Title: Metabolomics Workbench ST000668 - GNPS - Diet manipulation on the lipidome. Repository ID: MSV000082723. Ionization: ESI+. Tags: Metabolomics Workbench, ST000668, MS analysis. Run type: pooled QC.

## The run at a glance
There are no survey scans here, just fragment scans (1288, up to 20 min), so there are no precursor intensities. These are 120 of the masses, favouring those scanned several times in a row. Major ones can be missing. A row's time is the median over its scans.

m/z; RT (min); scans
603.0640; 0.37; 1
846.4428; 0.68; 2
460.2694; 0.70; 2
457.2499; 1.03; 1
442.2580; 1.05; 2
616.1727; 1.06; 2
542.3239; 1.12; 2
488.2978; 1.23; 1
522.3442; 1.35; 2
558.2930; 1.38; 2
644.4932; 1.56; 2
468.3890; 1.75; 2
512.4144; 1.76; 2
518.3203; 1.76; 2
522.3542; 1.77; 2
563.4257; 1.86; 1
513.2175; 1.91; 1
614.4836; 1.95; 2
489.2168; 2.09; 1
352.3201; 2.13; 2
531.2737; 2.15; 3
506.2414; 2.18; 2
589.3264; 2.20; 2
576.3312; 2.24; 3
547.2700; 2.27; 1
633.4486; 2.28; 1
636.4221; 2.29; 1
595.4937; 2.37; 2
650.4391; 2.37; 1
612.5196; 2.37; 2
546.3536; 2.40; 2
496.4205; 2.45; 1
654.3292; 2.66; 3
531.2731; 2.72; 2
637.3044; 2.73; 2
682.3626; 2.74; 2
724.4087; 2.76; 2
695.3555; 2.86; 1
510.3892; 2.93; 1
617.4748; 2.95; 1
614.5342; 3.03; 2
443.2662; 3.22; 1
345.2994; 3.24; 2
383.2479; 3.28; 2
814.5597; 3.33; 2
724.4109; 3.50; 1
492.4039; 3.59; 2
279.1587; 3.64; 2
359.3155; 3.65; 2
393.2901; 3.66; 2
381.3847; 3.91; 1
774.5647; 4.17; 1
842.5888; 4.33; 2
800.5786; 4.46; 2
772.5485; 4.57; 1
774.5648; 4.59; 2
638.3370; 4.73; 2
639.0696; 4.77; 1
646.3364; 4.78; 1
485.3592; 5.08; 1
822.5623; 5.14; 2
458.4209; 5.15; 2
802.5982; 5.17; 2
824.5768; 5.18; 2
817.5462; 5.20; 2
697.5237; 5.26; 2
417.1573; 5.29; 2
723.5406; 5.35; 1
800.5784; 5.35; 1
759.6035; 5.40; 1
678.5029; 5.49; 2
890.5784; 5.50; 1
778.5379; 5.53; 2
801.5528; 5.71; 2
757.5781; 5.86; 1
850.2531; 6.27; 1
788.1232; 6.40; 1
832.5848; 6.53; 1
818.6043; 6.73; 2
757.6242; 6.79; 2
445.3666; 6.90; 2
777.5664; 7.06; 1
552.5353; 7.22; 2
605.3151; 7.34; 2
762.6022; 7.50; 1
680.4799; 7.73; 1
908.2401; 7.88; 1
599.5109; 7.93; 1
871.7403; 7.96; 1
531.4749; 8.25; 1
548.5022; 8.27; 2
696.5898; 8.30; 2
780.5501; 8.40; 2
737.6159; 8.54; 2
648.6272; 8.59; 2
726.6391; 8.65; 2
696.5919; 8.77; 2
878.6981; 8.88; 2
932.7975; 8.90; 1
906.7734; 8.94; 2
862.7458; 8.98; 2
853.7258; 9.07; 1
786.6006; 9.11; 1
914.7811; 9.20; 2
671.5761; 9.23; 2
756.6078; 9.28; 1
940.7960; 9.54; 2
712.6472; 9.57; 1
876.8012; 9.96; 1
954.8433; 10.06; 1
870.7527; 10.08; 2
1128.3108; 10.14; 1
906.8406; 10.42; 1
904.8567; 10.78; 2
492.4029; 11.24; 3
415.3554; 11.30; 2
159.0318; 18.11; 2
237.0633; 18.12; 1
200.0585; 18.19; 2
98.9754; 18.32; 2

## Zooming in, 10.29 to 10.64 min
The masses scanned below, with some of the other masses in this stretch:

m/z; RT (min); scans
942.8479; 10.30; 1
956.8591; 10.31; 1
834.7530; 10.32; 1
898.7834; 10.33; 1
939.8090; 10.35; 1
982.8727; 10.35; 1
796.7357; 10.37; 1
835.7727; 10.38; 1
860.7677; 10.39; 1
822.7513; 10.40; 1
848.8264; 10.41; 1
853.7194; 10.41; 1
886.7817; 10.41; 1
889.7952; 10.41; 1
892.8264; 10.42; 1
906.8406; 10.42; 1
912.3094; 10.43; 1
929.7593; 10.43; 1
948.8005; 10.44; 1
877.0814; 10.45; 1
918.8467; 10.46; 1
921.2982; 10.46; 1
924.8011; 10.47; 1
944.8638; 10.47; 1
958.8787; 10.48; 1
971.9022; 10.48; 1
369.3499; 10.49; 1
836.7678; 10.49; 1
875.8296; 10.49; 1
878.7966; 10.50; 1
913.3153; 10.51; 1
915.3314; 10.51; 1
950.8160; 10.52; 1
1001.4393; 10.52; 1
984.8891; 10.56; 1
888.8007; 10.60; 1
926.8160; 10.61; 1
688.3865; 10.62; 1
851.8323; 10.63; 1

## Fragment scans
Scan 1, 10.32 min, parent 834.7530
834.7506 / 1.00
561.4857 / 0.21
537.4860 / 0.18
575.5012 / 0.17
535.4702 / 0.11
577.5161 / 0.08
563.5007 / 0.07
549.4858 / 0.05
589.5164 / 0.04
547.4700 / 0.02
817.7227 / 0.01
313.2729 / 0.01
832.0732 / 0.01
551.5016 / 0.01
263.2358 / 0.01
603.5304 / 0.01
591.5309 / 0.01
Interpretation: Lipid: TG 49:2 (C52H96O6, [M+NH4]+).
Assigned peaks:
- 834.7506: C52H100NO6+ (precursor)
- 817.7227: C52H97O6+
- 589.5164: C38H69O4+
- 577.5161: C37H69O4+
- 575.5012: C37H67O4+
- 563.5007: C36H67O4+
- 561.4857: C36H65O4+
- 549.4858: C35H65O4+
- 547.4700: C35H63O4+
- 537.4860: C34H65O4+
- 535.4702: C34H63O4+

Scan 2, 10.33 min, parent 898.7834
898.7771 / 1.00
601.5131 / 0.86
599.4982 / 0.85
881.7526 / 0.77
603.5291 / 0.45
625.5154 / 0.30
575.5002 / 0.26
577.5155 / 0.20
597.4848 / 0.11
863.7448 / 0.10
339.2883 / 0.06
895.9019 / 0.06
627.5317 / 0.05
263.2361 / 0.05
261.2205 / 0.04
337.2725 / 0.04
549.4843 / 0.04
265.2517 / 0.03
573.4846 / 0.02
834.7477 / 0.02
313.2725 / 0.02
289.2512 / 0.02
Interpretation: triacylglycerol; TG 54:5; C57H100O6; [M+NH4]+.
Assigned peaks:
- 898.7771: C57H104NO6+ (precursor)
- 881.7526: C57H101O6+
- 863.7448: C57H99O5+
- 627.5317: C41H71O4+
- 625.5154: C41H69O4+
- 597.4848: C39H65O4+
- 577.5155: C37H69O4+
- 575.5002: C37H67O4+
- 549.4843: C35H65O4+
- 339.2883: C21H39O3+
- 337.2725: C21H37O3+
- 263.2361: C18H31O+
- 261.2205: C18H29O+

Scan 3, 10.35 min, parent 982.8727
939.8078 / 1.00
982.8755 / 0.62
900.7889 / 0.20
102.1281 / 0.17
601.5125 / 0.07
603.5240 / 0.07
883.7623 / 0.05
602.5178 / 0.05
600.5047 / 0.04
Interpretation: Tentative composition C63H116NO6+. Much of the strong signal is not assigned to this ion.

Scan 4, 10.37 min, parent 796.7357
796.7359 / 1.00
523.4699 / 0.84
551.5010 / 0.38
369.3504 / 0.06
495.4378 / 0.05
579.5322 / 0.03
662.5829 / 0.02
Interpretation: Level 3: TG 46:0 | C49H94O6 | [M+NH4]+.
Assigned peaks:
- 796.7359: C49H98NO6+ (precursor)
- 551.5010: C35H67O4+
- 523.4699: C33H63O4+
- 495.4378: C31H59O4+
- 369.3504: C27H45+

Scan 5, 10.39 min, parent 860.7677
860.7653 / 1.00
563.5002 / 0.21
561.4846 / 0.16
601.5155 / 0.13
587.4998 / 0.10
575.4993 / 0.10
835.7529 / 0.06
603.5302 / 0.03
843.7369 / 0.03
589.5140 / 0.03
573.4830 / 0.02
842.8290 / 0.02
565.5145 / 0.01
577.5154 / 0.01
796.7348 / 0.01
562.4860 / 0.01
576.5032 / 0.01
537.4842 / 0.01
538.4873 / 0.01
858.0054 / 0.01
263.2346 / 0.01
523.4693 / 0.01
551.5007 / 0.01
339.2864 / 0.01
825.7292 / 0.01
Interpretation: Level 3: TG 51:3 | C54H98O6 | [M+NH4]+.
Assigned peaks:
- 860.7653: C54H102NO6+ (precursor)
- 843.7369: C54H99O6+
- 796.7348: C49H98NO6+
- 603.5302: C39H71O4+
- 601.5155: C39H69O4+
- 587.4998: C38H67O4+
- 577.5154: C37H69O4+
- 575.4993: C37H67O4+
- 573.4830: C37H65O4+
- 565.5145: C36H69O4+
- 563.5002: C36H67O4+
- 561.4846: C36H65O4+
- 537.4842: C34H65O4+

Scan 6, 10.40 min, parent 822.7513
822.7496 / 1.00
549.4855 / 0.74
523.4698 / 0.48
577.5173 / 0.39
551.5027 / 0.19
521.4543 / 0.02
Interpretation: [M+NH4]+ of TG 48:1, C51H96O6 (rule-based lipid annotation).
Assigned peaks:
- 822.7496: C51H100NO6+ (precursor)
- 577.5173: C37H69O4+
- 551.5027: C35H67O4+
- 549.4855: C35H65O4+
- 523.4698: C33H63O4+

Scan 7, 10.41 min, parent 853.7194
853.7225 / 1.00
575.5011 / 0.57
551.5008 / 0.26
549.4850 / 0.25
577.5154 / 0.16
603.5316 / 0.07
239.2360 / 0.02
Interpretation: Tentative composition C53H98NaO6+. (p = 0.69)

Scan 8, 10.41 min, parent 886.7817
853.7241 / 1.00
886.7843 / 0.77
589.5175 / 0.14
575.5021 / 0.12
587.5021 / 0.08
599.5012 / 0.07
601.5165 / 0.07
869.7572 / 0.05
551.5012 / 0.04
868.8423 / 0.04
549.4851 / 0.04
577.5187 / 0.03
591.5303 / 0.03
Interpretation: The ion is C56H104NO6+.

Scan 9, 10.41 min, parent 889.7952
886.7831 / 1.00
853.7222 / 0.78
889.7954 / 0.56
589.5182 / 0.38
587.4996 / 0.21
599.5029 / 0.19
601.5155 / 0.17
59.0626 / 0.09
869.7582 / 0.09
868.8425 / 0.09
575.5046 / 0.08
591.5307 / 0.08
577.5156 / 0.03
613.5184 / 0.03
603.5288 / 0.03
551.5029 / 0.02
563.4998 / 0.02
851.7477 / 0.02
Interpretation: Tentative composition C55H105N2O6+. Another ion of the same compound would help confirm this. Much of the strong signal is not assigned to this ion.

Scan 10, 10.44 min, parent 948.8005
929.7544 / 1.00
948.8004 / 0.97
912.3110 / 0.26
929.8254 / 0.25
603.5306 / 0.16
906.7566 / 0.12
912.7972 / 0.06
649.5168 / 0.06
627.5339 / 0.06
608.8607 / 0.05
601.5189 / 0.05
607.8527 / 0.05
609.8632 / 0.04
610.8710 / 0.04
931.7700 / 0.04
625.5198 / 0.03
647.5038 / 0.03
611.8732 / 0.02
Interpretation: The ion is C61H106NO6+. Much of the strong signal is not assigned to this ion.

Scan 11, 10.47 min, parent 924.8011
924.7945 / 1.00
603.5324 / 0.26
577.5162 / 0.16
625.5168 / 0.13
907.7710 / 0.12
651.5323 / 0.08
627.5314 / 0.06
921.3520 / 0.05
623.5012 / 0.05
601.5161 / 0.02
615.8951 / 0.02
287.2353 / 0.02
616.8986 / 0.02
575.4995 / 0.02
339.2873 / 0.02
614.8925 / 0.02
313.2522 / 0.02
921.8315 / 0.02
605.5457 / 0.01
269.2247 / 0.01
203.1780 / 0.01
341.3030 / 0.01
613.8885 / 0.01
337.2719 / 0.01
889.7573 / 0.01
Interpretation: Lipid: TG 56:6 (C59H102O6, [M+NH4]+).
Assigned peaks:
- 924.7945: C59H106NO6+ (precursor)
- 907.7710: C59H103O6+
- 651.5323: C43H71O4+
- 627.5314: C41H71O4+
- 625.5168: C41H69O4+
- 623.5012: C41H67O4+
- 605.5457: C39H73O4+
- 603.5324: C39H71O4+
- 601.5161: C39H69O4+
- 577.5162: C37H69O4+
- 575.4995: C37H67O4+
- 339.2873: C21H39O3+
- 313.2522: C22H33O+
- 287.2353: C20H31O+
- 269.2247: C20H29+
- 203.1780: C15H23+

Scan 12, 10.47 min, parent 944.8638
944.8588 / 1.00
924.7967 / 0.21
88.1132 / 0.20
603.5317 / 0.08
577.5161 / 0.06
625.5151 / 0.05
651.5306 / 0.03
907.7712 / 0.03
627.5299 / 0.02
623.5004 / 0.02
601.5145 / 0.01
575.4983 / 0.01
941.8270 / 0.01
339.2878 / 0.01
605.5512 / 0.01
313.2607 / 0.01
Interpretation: The ion is C60H114NO6+.

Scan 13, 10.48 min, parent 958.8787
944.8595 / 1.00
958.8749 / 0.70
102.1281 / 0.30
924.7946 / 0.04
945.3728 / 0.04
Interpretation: Tentative composition C61H116NO6+. (p = 0.62).
Assigned peaks:
- 958.8749: C61H116NO6+ (precursor)
- 944.8595: C60H114NO6+

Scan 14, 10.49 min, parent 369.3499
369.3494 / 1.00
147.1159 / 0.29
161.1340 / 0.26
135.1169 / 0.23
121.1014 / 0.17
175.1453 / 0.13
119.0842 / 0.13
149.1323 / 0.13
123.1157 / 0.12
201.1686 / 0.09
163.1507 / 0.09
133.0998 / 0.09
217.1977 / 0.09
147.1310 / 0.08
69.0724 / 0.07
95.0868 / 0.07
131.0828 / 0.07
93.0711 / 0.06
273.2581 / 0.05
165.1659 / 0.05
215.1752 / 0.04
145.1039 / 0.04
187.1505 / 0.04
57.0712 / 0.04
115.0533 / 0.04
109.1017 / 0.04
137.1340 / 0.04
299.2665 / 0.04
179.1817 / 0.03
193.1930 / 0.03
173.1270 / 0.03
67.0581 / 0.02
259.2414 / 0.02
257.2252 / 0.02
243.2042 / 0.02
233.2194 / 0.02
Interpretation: Tentative composition C27H45+. A better scan would help confirm this.

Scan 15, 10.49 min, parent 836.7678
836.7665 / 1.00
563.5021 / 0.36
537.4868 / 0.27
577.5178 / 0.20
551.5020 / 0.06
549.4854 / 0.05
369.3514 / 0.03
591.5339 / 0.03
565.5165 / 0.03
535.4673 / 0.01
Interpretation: Level 3: TG 49:1 | C52H98O6 | [M+NH4]+.
Assigned peaks:
- 836.7665: C52H102NO6+ (precursor)
- 591.5339: C38H71O4+
- 577.5178: C37H69O4+
- 565.5165: C36H69O4+
- 563.5021: C36H67O4+
- 551.5020: C35H67O4+
- 549.4854: C35H65O4+
- 537.4868: C34H65O4+
- 369.3514: C27H45+

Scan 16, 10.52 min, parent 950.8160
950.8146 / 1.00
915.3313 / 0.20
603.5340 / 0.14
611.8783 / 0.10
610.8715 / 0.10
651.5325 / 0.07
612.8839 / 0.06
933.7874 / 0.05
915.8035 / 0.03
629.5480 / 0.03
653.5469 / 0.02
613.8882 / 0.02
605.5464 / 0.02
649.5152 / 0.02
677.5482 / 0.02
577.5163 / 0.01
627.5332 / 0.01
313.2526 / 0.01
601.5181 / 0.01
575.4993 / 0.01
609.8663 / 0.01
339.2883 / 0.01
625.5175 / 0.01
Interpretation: Level 3: TG 58:7 | C61H104O6 | [M+NH4]+.
Assigned peaks:
- 950.8146: C61H108NO6+ (precursor)
- 933.7874: C61H105O6+
- 915.8035: C61H105NO4+•
- 677.5482: C45H73O4+
- 653.5469: C43H73O4+
- 651.5325: C43H71O4+
- 649.5152: C43H69O4+
- 629.5480: C41H73O4+
- 627.5332: C41H71O4+
- 605.5464: C39H73O4+
- 603.5340: C39H71O4+
- 601.5181: C39H69O4+
- 577.5163: C37H69O4+
- 575.4993: C37H67O4+
- 339.2883: C21H39O3+
- 313.2526: C22H33O+

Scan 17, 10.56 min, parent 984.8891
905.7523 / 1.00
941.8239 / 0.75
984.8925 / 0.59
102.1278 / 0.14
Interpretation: Tentative composition C63H118NO6+. A better scan would help confirm this. Much of the strong signal is not assigned to this ion.

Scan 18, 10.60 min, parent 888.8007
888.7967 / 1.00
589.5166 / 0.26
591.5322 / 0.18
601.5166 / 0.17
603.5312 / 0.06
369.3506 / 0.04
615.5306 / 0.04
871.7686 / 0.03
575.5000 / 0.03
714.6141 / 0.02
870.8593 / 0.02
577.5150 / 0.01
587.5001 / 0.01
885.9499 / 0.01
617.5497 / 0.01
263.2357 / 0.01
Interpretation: [M+NH4]+ of TG 53:3, C56H102O6 (rule-based lipid annotation). Sum composition; the individual chains are not resolved.
Assigned peaks:
- 888.7967: C56H106NO6+ (precursor)
- 871.7686: C56H103O6+
- 615.5306: C40H71O4+
- 603.5312: C39H71O4+
- 601.5166: C39H69O4+
- 591.5322: C38H71O4+
- 589.5166: C38H69O4+
- 587.5001: C38H67O4+
- 577.5150: C37H69O4+
- 575.5000: C37H67O4+
- 369.3506: C27H45+

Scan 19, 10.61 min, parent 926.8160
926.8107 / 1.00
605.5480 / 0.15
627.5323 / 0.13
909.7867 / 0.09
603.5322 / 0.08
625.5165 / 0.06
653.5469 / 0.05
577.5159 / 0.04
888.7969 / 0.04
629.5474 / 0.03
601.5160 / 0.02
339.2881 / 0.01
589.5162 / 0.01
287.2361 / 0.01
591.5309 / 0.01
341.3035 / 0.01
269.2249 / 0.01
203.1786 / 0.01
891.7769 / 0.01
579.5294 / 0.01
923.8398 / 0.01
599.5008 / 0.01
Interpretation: The ion is C59H108NO6+. (p = 1.00).
Assigned peaks:
- 926.8107: C59H108NO6+ (precursor)
- 909.7867: C59H105O6+
- 891.7769: C59H103O5+
- 888.7969: C56H106NO6+
- 653.5469: C43H73O4+
- 629.5474: C41H73O4+
- 627.5323: C41H71O4+
- 625.5165: C41H69O4+
- 605.5480: C39H73O4+
- 603.5322: C39H71O4+
- 601.5160: C39H69O4+
- 599.5008: C39H67O4+
- 591.5309: C38H71O4+
- 589.5162: C38H69O4+
- 577.5159: C37H69O4+
- 341.3035: C21H41O3+
- 339.2881: C21H39O3+
- 287.2361: C20H31O+
- 269.2249: C20H29+
- 203.1786: C15H23+

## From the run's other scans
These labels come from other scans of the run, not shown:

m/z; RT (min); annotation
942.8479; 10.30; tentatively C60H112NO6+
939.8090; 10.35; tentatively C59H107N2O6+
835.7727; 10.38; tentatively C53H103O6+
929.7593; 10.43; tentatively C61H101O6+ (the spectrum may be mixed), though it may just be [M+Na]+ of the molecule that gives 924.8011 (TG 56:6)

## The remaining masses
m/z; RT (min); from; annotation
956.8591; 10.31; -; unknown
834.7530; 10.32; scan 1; TG 49:2, C52H96O6 [M+NH4]+
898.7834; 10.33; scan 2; TG 54:5, C57H100O6 [M+NH4]+
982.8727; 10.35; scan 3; tentatively C63H116NO6+ (the spectrum may be mixed)
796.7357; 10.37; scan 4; TG 46:0, C49H94O6 [M+NH4]+
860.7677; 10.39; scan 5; TG 51:3, C54H98O6 [M+NH4]+
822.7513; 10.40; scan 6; TG 48:1, C51H96O6 [M+NH4]+
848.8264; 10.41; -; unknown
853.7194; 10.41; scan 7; tentatively C53H98NaO6+
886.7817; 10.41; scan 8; probably C56H104NO6+
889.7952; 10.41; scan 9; tentatively C55H105N2O6+ (the spectrum may be mixed)
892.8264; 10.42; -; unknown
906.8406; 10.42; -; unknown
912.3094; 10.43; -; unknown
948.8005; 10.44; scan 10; probably C61H106NO6+ (the spectrum may be mixed)
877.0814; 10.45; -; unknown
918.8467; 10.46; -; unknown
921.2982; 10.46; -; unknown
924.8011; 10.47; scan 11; TG 56:6, C59H102O6 [M+NH4]+
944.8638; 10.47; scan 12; probably C60H114NO6+
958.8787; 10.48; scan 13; tentatively C61H116NO6+
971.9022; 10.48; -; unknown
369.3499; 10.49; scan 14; tentatively C27H45+
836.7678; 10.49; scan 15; TG 49:1, C52H98O6 [M+NH4]+
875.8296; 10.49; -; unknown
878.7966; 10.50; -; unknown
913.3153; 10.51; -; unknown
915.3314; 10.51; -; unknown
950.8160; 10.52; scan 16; TG 58:7, C61H104O6 [M+NH4]+
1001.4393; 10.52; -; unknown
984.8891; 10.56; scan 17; tentatively C63H118NO6+ (the spectrum may be mixed)
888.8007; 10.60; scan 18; TG 53:3, C56H102O6 [M+NH4]+
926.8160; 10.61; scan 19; C59H108NO6+
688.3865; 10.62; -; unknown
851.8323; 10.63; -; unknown